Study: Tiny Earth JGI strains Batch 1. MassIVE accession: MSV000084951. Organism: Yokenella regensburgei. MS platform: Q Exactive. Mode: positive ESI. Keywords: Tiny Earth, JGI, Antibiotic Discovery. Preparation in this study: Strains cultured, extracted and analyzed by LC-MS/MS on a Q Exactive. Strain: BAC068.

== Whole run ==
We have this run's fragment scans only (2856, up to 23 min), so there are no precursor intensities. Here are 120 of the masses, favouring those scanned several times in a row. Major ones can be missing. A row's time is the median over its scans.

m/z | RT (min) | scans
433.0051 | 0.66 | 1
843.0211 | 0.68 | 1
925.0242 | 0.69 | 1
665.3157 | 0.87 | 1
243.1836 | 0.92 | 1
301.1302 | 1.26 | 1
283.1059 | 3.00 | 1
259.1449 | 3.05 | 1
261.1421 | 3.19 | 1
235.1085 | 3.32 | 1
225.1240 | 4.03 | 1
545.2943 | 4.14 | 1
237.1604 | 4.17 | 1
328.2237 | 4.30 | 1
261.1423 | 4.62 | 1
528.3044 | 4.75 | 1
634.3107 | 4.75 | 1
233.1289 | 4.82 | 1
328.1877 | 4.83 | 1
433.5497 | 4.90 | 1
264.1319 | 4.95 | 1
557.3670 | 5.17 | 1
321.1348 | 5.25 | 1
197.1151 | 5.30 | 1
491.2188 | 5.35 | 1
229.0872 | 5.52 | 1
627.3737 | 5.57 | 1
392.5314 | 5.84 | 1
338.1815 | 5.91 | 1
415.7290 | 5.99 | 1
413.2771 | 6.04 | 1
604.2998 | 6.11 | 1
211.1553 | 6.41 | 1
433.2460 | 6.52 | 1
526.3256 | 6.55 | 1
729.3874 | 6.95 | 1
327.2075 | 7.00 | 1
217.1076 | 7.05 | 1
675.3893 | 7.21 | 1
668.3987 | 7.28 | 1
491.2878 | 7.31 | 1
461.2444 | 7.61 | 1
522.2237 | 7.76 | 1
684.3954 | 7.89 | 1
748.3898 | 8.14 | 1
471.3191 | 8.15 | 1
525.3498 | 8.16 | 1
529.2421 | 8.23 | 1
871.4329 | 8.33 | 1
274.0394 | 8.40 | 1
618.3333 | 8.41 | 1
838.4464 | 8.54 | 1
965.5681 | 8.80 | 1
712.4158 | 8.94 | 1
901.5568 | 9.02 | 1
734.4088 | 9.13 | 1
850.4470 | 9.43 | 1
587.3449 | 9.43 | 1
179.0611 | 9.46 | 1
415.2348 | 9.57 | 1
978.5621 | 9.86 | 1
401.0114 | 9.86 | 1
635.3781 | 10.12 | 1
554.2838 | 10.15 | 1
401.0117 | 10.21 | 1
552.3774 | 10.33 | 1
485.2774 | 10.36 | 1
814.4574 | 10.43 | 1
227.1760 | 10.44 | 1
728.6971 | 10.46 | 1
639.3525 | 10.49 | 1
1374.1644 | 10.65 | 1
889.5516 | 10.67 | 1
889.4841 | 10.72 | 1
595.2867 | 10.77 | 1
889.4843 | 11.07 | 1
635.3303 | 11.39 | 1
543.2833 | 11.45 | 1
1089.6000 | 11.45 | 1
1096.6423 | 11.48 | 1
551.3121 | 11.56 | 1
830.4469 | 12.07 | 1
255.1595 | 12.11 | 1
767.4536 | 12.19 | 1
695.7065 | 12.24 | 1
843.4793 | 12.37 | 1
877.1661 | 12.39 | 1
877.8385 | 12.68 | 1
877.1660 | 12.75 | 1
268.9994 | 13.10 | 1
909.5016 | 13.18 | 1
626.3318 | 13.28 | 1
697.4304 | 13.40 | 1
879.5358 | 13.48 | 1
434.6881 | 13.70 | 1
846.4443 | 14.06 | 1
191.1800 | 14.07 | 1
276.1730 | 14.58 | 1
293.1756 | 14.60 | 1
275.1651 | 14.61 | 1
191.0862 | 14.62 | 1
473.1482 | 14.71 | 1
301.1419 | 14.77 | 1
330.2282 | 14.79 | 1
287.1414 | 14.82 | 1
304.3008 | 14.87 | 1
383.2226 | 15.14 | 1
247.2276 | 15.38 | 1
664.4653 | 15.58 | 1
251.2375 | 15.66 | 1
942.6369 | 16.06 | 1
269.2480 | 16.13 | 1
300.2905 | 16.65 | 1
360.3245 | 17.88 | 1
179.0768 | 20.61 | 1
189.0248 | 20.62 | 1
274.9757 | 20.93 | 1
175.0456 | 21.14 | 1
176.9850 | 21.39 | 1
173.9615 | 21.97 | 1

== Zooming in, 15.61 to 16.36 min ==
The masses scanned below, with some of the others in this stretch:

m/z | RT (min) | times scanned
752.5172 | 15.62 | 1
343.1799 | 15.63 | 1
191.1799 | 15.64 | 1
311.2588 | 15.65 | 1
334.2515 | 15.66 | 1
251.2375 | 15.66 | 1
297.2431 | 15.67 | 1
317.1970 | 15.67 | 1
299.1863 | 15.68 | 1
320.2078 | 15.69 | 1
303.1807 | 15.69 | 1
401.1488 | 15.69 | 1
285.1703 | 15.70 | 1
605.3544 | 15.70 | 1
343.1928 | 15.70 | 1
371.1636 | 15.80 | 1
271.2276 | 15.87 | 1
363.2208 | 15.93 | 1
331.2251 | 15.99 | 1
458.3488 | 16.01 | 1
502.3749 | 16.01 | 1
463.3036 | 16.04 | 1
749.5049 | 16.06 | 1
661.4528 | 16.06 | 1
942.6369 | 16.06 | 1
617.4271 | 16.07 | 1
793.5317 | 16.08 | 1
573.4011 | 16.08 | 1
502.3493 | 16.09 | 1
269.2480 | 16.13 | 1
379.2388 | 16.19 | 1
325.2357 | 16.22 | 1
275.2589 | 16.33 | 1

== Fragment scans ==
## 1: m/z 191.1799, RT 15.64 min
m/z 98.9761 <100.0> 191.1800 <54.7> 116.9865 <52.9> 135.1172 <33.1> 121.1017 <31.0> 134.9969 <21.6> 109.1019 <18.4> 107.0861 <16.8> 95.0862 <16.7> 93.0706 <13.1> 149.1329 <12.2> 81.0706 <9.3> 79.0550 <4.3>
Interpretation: Neutral losses: C3H6 to 149.1329, C4H8 to 135.1172. Assigned ions: 135.1172 C10H15+, 121.1017 C9H13+, 109.1019 C8H13+, 107.0861 C8H11+. Best ion formula, uncertain: C14H23+.

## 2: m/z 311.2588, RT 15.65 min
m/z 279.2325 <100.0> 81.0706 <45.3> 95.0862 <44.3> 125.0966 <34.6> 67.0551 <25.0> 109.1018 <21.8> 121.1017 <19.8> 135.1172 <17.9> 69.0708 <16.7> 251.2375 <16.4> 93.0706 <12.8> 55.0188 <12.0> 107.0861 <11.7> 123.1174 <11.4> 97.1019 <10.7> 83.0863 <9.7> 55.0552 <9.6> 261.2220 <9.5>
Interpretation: Neutral losses: CH4O to 279.2325, C2H4O2 to 251.2375. Assigned product ions: 279.2325 C18H31O2+, 81.0706 C6H9+. Probably FA 18:2;O methyl ester, C19H34O3, as [M+H]+. Estimated probability 0.79.

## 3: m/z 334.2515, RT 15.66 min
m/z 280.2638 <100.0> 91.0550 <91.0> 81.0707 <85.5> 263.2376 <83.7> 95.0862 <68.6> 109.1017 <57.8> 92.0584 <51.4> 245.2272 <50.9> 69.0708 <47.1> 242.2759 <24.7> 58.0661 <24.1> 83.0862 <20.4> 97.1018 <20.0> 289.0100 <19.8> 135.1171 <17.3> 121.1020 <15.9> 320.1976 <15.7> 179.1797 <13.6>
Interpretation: By mass alone: 109.1017 C8H13+, 95.0862 C7H11+, 91.0550 C7H7+, 83.0862 C6H11+, 81.0707 C6H9+. Possible markers: 91.0550 (benzyl or tropylium).

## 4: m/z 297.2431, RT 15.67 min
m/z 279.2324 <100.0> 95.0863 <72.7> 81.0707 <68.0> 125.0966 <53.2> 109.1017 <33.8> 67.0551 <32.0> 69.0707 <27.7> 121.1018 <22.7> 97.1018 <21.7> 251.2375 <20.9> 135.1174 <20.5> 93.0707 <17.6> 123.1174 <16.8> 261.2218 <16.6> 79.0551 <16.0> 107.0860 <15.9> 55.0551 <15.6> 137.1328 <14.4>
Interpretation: Neutral losses: H2O to 279.2324, 2 H2O to 261.2218, CH2O2 to 251.2375. Assigned product ions: 279.2324 C18H31O2+, 125.0966 C8H13O+, 95.0863 C7H11+, 81.0707 C6H9+. A weak lead: FA 18:2;O, C18H32O3, [M+H]+. Estimated probability 0.53.

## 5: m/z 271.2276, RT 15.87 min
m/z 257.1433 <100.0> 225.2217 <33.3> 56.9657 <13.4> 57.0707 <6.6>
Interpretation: Neutral losses: CH2O2 to 225.2217. Best ion formula, uncertain: C16H31O3+. Some main peaks are unassigned, so the spectrum may be mixed.

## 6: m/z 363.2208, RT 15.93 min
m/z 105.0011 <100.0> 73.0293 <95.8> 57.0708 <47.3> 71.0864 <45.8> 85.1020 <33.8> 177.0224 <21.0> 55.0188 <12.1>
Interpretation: Assigned product ions: 105.0011 C3H5O2S+, 73.0293 C3H5O2+. Best ion formula, uncertain: C18H35O5S+. Estimated probability 0.80.
Ranked candidates for C18H34O5S [M+H]+: CCCCCCCCCCCCOC(=O)CCS(=O)CCC(=O)O (in silico) (0.17); none of these (0.83)

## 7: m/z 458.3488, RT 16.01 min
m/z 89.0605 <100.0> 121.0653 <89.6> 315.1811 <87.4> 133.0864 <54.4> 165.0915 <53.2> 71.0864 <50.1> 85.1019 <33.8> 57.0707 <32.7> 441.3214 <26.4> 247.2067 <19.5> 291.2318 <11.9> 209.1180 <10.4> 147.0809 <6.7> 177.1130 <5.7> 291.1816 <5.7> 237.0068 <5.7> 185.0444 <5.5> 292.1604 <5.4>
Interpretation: Fragment formulas: 315.1811 C16H27O6+, 165.0915 C10H13O2+, 121.0653 C8H9O+. Tentatively CCCCCCC(C)(C)c1ccc(OCCOCCOCCOCCOCCO)cc1 or a related isomer (C25H44O6, [M+NH4]+). Estimated probability 0.52. Likely class: Benzene and substituted derivatives.
Ranked candidates for C25H44O6 [M+NH4]+: CCCCCCC(C)(C)c1ccc(OCCOCCOCCOCCOCCO)cc1 (0.40); CCCCCCCCCc1ccc(OCCOCCOCCOCCOCCO)cc1 (0.12); CCC(C)CCC(CC)c1ccc(OCCOCCOCCOCCOCCO)cc1 (0.03); none of these (0.45)

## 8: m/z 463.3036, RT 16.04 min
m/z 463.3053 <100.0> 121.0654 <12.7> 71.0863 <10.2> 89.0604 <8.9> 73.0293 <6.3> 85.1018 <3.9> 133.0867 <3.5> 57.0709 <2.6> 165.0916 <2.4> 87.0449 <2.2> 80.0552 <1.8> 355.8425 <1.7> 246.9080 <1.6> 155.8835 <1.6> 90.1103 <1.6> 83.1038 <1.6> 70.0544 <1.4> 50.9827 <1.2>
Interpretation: Elutes with scan 7, and the two masses fit one molecule, C25H44O6, as [M+NH4]+ there and [M+Na]+ here. Going by this scan only: Tentatively CCCCCCCCCc1ccc(OCCOCCOCCOCCOCCO)cc1 or a related isomer (C25H44O6, [M+Na]+). Estimated probability 0.50. Likely class: Benzene and substituted derivatives. Another ion of the same compound would help confirm this.

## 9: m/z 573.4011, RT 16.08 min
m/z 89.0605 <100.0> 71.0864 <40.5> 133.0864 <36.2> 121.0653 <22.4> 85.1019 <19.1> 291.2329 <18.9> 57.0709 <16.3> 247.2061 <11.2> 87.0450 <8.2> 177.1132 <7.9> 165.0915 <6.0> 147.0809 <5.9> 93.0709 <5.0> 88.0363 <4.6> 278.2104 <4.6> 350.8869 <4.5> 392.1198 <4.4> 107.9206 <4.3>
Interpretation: Fragments: 121.0653 C8H9O+, 85.1019 C6H13+, 71.0864 C5H11+. Tentatively CCCCCCCCCc1ccc(OCCOCCOCCOCCOCCOCCOCCOCCO)cc1 or a related isomer (C31H56O9, [M+H]+). Estimated probability 0.53.
Ranked candidates for C31H56O9 [M+H]+: CCCCCCCCCc1ccc(OCCOCCOCCOCCOCCOCCOCCOCCO)cc1 (0.36); CCCCCCC(C)(C)c1ccc(OCCOCCOCCOCCOCCOCCOCCOCCO)cc1 (0.04); CCCCC(CCCC)c1ccc(OCCOCCOCCOCCOCCOCCOCCOCCO)cc1 (0.03); none of these (0.57)

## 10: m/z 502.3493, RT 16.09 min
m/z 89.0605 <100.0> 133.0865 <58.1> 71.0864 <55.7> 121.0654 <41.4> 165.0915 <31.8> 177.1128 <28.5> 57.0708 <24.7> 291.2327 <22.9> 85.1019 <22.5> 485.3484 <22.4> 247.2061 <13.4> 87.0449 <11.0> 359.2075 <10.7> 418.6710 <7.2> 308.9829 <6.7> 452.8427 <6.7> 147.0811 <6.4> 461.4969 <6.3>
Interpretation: By mass alone: 133.0865 C6H13O3+, 121.0654 C8H9O+, 89.0605 C4H9O2+, 85.1019 C6H13+. Possible markers: 133.0865 (polyethylene glycol unit), 89.0605 (polyethylene glycol unit).

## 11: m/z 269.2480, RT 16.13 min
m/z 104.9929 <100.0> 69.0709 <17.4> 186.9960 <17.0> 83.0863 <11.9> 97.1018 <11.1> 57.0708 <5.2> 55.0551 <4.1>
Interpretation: Best ion formula, uncertain: C17H33O2+. This spectrum alone may not be enough to confirm it. Some main peaks are unassigned, so the spectrum may be mixed.

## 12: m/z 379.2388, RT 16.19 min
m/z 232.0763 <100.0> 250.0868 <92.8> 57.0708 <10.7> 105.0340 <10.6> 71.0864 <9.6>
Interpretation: Peaks explained: 250.0868 C16H12NO2+, 57.0708 C4H9+. C24H27NO2, seen as [M+NH4]+; assigned to Octocrylene, CCCCC(CC)COC(=O)C(C#N)=C(c1ccccc1)c1ccccc1. Estimated probability 0.95.
Ranked candidates for C24H27NO2 [M+NH4]+: Octocrylene, CCCCC(CC)COC(=O)C(C#N)=C(c1ccccc1)c1ccccc1 (0.95); none of these (0.05)

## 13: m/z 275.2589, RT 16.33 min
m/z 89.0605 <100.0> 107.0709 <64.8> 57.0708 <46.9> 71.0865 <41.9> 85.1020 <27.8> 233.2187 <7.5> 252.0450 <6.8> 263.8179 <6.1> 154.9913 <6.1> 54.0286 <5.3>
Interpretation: Fragments: 107.0709 C4H11O3+, 85.1020 C6H13+, 71.0865 C5H11+, 57.0708 C4H9+. [M+H]+ of C16H34O3; probably 2-(2-dodecoxyethoxy)ethanol, CCCCCCCCCCCCOCCOCCO or a near isomer. Estimated probability 0.76.

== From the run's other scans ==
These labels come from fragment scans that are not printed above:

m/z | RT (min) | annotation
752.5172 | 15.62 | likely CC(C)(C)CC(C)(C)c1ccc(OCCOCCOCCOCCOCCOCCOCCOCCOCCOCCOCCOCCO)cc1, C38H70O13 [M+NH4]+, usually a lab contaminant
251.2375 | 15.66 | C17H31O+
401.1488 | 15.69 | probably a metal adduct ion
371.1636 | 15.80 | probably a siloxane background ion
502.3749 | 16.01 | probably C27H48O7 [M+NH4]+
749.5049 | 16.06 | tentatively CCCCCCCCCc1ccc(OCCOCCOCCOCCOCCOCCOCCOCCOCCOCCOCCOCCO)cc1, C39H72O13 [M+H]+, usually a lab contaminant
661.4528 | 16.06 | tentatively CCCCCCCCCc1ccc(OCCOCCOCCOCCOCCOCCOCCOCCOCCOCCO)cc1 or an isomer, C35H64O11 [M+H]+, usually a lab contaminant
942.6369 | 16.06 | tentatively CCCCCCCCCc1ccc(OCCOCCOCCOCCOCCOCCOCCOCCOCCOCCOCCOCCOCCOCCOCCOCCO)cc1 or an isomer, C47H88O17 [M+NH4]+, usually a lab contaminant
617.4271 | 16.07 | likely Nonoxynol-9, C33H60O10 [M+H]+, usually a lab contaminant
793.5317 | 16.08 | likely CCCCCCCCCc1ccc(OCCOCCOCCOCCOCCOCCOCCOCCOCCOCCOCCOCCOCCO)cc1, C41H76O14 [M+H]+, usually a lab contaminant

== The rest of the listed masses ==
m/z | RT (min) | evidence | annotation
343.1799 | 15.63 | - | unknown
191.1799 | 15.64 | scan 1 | tentatively C14H23+
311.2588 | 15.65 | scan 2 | likely FA 18:2;O methyl ester, C19H34O3 [M+H]+
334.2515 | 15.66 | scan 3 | unknown
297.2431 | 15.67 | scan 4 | tentatively FA 18:2;O, C18H32O3 [M+H]+
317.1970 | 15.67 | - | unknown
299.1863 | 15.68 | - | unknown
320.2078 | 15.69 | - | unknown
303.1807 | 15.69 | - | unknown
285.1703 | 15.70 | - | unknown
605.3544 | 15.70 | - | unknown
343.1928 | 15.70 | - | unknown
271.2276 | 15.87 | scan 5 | tentatively C16H31O3+ (the spectrum may be mixed)
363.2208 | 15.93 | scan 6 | tentatively C18H35O5S+
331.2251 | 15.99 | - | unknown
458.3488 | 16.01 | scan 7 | tentatively CCCCCCC(C)(C)c1ccc(OCCOCCOCCOCCOCCO)cc1 or an isomer, C25H44O6 [M+NH4]+, usually a lab contaminant
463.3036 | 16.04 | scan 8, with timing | tentatively CCCCCCCCCc1ccc(OCCOCCOCCOCCOCCO)cc1 or an isomer, C25H44O6 [M+Na]+, usually a lab contaminant, though it may just be [M+Na]+ of the molecule that gives 458.3488 (tentatively CCCCCCC(C)(C)c1ccc(OCCOCCOCCOCCOCCO)cc1 or an isomer), usually a lab contaminant
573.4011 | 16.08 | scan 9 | tentatively CCCCCCCCCc1ccc(OCCOCCOCCOCCOCCOCCOCCOCCO)cc1 or an isomer, C31H56O9 [M+H]+, usually a lab contaminant
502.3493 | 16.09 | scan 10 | unknown
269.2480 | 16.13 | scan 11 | tentatively C17H33O2+ (the spectrum may be mixed)
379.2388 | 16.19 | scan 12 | Octocrylene, C24H27NO2 [M+NH4]+, usually a lab contaminant
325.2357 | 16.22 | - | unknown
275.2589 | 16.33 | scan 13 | likely 2-(2-dodecoxyethoxy)ethanol or an isomer, C16H34O3 [M+H]+, usually a lab contaminant